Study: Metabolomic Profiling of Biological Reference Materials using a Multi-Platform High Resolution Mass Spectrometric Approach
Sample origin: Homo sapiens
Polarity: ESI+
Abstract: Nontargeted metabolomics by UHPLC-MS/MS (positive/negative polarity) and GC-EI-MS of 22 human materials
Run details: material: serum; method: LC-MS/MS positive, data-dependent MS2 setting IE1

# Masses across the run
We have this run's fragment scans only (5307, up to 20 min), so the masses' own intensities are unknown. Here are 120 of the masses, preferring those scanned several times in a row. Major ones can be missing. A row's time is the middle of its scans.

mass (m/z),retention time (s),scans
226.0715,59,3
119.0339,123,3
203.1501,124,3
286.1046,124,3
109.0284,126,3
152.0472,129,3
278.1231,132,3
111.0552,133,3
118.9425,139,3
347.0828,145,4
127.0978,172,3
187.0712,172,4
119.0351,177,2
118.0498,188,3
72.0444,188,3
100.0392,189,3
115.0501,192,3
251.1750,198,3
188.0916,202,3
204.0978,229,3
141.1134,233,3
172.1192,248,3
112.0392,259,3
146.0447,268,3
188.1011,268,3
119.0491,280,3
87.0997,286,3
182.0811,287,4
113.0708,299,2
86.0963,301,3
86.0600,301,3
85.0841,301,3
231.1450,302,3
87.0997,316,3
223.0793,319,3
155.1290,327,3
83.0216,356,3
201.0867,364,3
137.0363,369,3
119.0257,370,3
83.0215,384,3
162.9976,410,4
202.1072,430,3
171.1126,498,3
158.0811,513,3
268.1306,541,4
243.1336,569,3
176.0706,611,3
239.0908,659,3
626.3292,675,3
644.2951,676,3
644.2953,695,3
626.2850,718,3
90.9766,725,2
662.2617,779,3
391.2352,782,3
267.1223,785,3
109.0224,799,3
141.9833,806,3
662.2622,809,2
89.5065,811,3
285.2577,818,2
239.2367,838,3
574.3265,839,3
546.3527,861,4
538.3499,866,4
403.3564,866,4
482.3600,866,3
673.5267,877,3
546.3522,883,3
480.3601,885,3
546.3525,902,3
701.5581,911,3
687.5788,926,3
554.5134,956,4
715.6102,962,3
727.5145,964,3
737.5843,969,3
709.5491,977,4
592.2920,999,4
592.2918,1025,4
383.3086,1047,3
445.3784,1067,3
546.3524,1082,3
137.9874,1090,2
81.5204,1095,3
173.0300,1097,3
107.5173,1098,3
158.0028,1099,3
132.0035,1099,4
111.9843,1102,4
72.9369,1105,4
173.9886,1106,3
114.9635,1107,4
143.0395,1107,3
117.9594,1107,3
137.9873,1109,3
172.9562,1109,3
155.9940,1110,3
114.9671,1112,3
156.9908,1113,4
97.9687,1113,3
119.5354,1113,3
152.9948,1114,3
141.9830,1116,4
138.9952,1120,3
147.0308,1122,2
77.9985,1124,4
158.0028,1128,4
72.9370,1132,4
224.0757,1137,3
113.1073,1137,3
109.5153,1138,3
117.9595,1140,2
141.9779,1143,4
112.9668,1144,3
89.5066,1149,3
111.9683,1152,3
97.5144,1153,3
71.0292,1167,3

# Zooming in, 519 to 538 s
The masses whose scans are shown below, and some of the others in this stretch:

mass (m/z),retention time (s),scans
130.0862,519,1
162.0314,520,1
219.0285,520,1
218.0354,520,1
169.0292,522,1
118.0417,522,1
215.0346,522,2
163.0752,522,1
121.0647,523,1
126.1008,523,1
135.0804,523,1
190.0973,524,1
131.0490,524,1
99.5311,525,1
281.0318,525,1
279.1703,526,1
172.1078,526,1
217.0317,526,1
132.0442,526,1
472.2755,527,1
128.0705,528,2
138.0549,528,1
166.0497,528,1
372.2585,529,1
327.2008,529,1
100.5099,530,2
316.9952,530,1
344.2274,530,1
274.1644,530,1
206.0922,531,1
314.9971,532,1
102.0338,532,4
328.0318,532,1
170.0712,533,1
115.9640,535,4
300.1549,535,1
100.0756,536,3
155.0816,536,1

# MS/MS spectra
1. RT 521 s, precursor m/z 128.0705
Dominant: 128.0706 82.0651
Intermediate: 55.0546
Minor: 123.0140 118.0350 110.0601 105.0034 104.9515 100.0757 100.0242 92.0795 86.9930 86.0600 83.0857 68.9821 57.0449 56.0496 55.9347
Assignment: Composition C6H10NO2+; not identified further. Likely class: Carboxylic acids and derivatives. May be an in-source fragment.
Peak assignments: 55.0546: C4H7+ loss of C2H3NO2; 82.0651: C5H8N+ loss of CH2O2; 100.0757: C5H10NO+ loss of CO; 128.0706: C6H10NO2+ (precursor)

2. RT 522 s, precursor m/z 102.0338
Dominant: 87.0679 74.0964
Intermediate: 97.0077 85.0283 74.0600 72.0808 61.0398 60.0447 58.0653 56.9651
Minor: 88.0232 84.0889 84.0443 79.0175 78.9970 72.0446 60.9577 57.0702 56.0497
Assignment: Best ion formula, uncertain: C7H4N+. Another ion of the same compound would help confirm this.

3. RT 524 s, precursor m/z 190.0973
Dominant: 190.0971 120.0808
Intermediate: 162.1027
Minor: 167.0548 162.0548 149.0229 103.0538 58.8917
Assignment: Ion C10H12N3O+, likely [M+H]+ of C10H11N3O; structure open.
Peak assignments: 120.0808: C8H10N+ loss of C2H2N2O; 162.1027: C9H12N3+ loss of CO; 190.0971: C10H12N3O+ (precursor)
Candidates for C10H11N3O [M+H]+, with the chance of each: 0.13 2-amino-4-benzyl-1,4-dihydroimidazol-5-one, NC1=NC(Cc2ccccc2)C(=O)N1; 0.87 not listed

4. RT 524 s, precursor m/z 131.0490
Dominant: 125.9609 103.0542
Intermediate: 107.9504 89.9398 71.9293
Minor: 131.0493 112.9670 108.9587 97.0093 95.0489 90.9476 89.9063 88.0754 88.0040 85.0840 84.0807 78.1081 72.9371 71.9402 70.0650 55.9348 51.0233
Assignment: Composition C9H7O+; not identified further.

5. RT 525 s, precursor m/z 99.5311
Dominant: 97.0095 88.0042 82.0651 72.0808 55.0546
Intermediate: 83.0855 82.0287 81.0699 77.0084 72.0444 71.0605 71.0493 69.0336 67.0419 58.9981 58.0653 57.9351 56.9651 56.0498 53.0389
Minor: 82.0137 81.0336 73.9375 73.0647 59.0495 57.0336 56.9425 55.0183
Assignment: Formula: undetermined. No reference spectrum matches.

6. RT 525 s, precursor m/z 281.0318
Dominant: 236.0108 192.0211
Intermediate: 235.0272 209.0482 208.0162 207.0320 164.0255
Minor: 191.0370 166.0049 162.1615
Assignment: Composition C12H10ClN2O4+; not identified further.
Peak assignments: 164.0255: C9H7ClN+; 166.0049: C8H5ClNO+; 191.0370: C10H8ClN2+ loss of C2H2O4; 192.0211: C10H7ClNO+ loss of C2H3NO3; 207.0320: C10H8ClN2O+ loss of C2H2O3; 208.0162: C10H7ClNO2+ loss of C2H3NO2; 209.0482: C10H10ClN2O+ loss of C2O3; 235.0272: C11H8ClN2O2+ loss of CH2O2; 236.0108: C11H7ClNO3+ loss of CH3NO

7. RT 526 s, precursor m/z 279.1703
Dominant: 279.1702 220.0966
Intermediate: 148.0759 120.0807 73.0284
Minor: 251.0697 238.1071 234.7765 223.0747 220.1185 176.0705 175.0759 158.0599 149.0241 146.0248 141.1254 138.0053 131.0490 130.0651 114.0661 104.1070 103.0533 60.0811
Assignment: Best ion formula, uncertain: C15H23N2O3+. Another ion of the same compound would help confirm this.
Peak assignments: 73.0284: C3H5O2+; 120.0807: C8H10N+; 130.0651: C9H8N+; 148.0759: C9H10NO+; 175.0759: C11H11O2+; 176.0705: C10H10NO2+; 220.0966: C12H14NO3+ loss of C3H9N; 279.1702: C15H23N2O3+ (precursor)

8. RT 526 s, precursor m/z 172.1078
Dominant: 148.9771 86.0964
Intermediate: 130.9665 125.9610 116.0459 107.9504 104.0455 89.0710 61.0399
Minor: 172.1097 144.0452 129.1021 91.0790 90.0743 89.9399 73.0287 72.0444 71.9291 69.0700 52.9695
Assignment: Precursor loses C4H8 to 116.0459, C5H8 to 104.0455. Small ions: 129.1021 C6H13N2O+, 89.0710 C3H9N2O+, 86.0964 C5H12N+, 73.0287 C3H5O2+, 72.0444 C3H6NO+, 69.0700 C5H9+. Formula: undetermined. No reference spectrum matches.

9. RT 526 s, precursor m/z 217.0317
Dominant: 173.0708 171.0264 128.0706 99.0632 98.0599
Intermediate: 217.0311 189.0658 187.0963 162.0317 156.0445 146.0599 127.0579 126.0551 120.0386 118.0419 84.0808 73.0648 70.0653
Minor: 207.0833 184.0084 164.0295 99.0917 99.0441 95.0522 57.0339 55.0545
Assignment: Composition C6H13Cl2N2O2+; not identified further. What was isolated is the M+2 isotope of that ion.

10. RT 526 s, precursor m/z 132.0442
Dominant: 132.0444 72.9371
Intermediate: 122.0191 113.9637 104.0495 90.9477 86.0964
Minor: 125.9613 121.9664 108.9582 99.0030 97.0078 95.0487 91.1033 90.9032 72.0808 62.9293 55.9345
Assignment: Best ion formula, uncertain: C8H6NO+. The call may need more than this one scan.

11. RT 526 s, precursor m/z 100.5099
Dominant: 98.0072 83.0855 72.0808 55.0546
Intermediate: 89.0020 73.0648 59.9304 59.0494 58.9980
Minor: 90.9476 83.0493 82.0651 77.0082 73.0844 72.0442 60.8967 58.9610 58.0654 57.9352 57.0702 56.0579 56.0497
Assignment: Formula: undetermined. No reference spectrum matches.

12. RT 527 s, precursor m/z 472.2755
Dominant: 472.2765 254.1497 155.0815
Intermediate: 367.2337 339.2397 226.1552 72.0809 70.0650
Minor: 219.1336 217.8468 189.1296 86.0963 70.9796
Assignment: Ion C21H38N5O7+, likely [M+H]+ of C21H37N5O7; structure open. Likely class: Polypeptides.
Peak assignments: 70.0650: C4H8N+; 72.0809: C4H10N+; 86.0963: C5H12N+; 155.0815: C7H11N2O2+; 219.1336: C9H19N2O4+; 226.1552: C11H20N3O2+; 254.1497: C12H20N3O3+; 339.2397: C17H31N4O3+; 367.2337: C18H31N4O4+; 472.2765: C21H38N5O7+ (precursor)
Candidates for C21H37N5O7 [M+H]+, with the chance of each: 0.10 CCC(C)C(NC(=O)C(NC(=O)CNC(=O)C1CCCN1)C(C)C)C(=O)NC(CO)C(=O)O (in silico); 0.04 CC(C)CC(NC(=O)C(NC(=O)CNC(=O)C1CCCN1)C(C)C)C(=O)NC(CO)C(=O)O (in silico); 0.86 not listed

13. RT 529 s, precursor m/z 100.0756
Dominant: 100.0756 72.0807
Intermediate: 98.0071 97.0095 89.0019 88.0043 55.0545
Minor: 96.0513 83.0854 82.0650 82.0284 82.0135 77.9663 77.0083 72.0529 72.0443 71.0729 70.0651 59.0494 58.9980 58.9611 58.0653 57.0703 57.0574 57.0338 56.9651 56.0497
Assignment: Composition C5H10NO+; not identified further.

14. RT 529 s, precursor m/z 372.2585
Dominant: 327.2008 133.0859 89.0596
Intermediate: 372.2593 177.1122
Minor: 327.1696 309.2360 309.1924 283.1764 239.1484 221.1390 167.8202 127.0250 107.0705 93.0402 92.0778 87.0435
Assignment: Ion C16H38NO8+, likely [M+NH4]+ of C16H34O8; structure open. Likely class: Organooxygen compounds.
Peak assignments: 89.0596: C4H9O2+; 133.0859: C6H13O3+; 177.1122: C8H17O4+; 239.1484: C10H23O6+; 327.2008: C14H31O8+ loss of C2H7N; 372.2593: C16H38NO8+ (precursor)
Candidates for C16H34O8 [M+NH4]+, with the chance of each: 0.20 CCOCCOCCOCCOCCOCCOCCOCCO; 0.80 not listed

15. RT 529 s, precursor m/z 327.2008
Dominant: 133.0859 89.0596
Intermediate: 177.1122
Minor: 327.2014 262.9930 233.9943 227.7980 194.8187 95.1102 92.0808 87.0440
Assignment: heptaethylene glycol, OCCOCCOCCOCCOCCOCCOCCO; C14H30O8, [M+H]+. No standard was run. Likely class: Organooxygen compounds.
Peak assignments: 89.0596: C4H9O2+; 133.0859: C6H13O3+; 177.1122: C8H17O4+; 327.2014: C14H31O8+ (precursor)
Candidates for C14H30O8 [M+H]+, with the chance of each: 0.97 heptaethylene glycol, OCCOCCOCCOCCOCCOCCOCCO; 0.03 not listed

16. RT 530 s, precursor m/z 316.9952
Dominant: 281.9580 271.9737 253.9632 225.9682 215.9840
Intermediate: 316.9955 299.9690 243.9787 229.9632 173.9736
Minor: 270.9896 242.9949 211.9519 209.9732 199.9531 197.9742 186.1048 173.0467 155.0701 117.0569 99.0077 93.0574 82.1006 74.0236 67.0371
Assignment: Likely inorganic or metal-containing ion.

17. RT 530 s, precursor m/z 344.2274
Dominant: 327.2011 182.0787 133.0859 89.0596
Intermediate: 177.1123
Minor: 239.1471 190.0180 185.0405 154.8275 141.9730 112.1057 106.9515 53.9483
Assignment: Appears at about the same time as scan 15, and the two masses fit one molecule, C14H30O8, as [M+H]+ there and [M+NH4]+ here. Likely heptaethylene glycol, OCCOCCOCCOCCOCCOCCOCCO (C14H30O8, [M+NH4]+). Likely class: Organooxygen compounds.
Peak assignments: 89.0596: C4H9O2+; 133.0859: C6H13O3+; 177.1123: C8H17O4+; 327.2011: C14H31O8+ loss of NH3
Candidates for C14H30O8 [M+NH4]+, with the chance of each: 0.88 heptaethylene glycol, OCCOCCOCCOCCOCCOCCOCCO; 0.12 not listed

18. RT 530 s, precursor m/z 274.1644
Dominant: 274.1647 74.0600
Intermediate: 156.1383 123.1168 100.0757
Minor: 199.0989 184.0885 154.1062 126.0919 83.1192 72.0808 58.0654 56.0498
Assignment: Ion C13H24NO5+, likely [M+H]+ of C13H23NO5; structure open. Likely class: Piperidines.
Peak assignments: 58.0654: C3H8N+; 74.0600: C3H8NO+; 100.0757: C5H10NO+; 123.1168: C9H15+; 156.1383: C9H18NO+; 274.1647: C13H24NO5+ (precursor)
Candidates for C13H23NO5 [M+H]+, with the chance of each: 0.42 CC1(C)CC(OC(=O)CCC(=O)O)CC(C)(C)N1O; 0.17 CC(C(=O)O)C(=O)OC1CC(C)(C)N(O)C(C)(C)C1; 0.06 CC1(C)CCC(OC(=O)CCC(=O)O)C(C)(C)N1O; 0.05 1-O-ethyl 2-O-(1-hydroxy-2,2,6,6-tetramethylpiperidin-4-yl), CCOC(=O)C(=O)OC1CC(C)(C)N(O)C(C)(C)C1; 0.05 CC1(C)C(O)CCN(OC(=O)CCC(=O)O)C1(C)C; 0.25 not listed

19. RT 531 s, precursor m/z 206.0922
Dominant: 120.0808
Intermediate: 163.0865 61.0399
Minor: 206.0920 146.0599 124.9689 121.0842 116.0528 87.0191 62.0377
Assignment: Composition C10H12N3O2+; not identified further.
Peak assignments: 120.0808: C8H10N+ loss of C2H2N2O2; 163.0865: C9H11N2O+ loss of HNCO; 206.0920: C10H12N3O2+ (precursor)
Candidates for C10H11N3O2 [M+H]+, with the chance of each: 0.07 6-benzyl-1,3,5-triazinane-2,4-dione, O=C1NC(=O)NC(Cc2ccccc2)N1; 0.07 NC1=NC(=O)NC(Cc2ccccc2)O1 (in silico); 0.86 not listed

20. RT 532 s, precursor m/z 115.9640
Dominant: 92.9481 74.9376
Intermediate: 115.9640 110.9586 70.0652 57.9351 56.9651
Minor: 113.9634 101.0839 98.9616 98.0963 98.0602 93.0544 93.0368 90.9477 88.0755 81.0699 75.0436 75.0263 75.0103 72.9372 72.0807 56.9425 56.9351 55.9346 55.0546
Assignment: Probably not a sample metabolite as such: nickel adduct ion, NiC2H4NO+.

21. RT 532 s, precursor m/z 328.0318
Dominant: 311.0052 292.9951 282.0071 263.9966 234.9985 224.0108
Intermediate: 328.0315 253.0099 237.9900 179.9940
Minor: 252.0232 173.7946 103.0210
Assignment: Precursor loses NH3 to 311.0052, H2O + NH3 to 292.9951. Formula: undetermined. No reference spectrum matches.

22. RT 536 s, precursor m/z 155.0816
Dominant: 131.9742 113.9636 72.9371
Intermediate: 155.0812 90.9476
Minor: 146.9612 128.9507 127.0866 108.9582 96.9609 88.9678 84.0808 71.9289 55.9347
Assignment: Likely inorganic or metal-containing ion.

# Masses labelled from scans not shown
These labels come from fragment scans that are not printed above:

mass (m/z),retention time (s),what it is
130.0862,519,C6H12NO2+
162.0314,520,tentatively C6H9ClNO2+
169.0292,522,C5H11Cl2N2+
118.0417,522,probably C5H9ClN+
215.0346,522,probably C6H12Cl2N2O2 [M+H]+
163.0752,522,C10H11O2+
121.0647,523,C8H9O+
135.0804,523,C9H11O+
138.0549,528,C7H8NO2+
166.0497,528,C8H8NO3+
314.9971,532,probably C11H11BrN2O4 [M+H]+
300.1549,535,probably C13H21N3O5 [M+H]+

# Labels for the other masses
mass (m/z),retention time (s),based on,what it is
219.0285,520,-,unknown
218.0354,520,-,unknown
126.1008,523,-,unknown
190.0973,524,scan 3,probably C10H11N3O [M+H]+
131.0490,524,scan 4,probably C9H7O+
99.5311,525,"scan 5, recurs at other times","unknown (perhaps background, or a peak's tail)"
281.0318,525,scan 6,C12H10ClN2O4+
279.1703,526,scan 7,tentatively C15H23N2O3+
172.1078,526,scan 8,unknown
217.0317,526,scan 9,perhaps an isotope peak of C6H13Cl2N2O2+
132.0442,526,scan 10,tentatively C8H6NO+
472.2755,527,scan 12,probably C21H37N5O7 [M+H]+
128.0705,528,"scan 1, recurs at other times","C6H10NO2+ (perhaps background, or a peak's tail)"
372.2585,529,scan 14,probably C16H34O8 [M+NH4]+
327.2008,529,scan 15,"heptaethylene glycol, C14H30O8 [M+H]+, usually a lab contaminant"
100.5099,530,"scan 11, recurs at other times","unknown (perhaps background, or a peak's tail)"
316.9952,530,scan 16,probably an inorganic or metal-containing ion
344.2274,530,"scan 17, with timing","probably [M+NH4]+ of the molecule that gives 327.2008 (heptaethylene glycol), usually a lab contaminant"
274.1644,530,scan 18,probably C13H23NO5 [M+H]+
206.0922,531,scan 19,C10H12N3O2+
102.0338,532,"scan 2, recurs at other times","tentatively C7H4N+ (perhaps background, or a peak's tail)"
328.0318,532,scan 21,unknown
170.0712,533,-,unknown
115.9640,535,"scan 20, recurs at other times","probably a nickel adduct ion (perhaps background, or a peak's tail)"
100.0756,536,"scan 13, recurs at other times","probably C5H10NO+ (perhaps background, or a peak's tail)"
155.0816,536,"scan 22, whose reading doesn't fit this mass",unknown

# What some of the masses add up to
- At 529 s, 2 masses probably come from one molecule, heptaethylene glycol (C14H30O8), usually a lab contaminant: 327.2008 [M+H]+ and 344.2274 [M+NH4]+.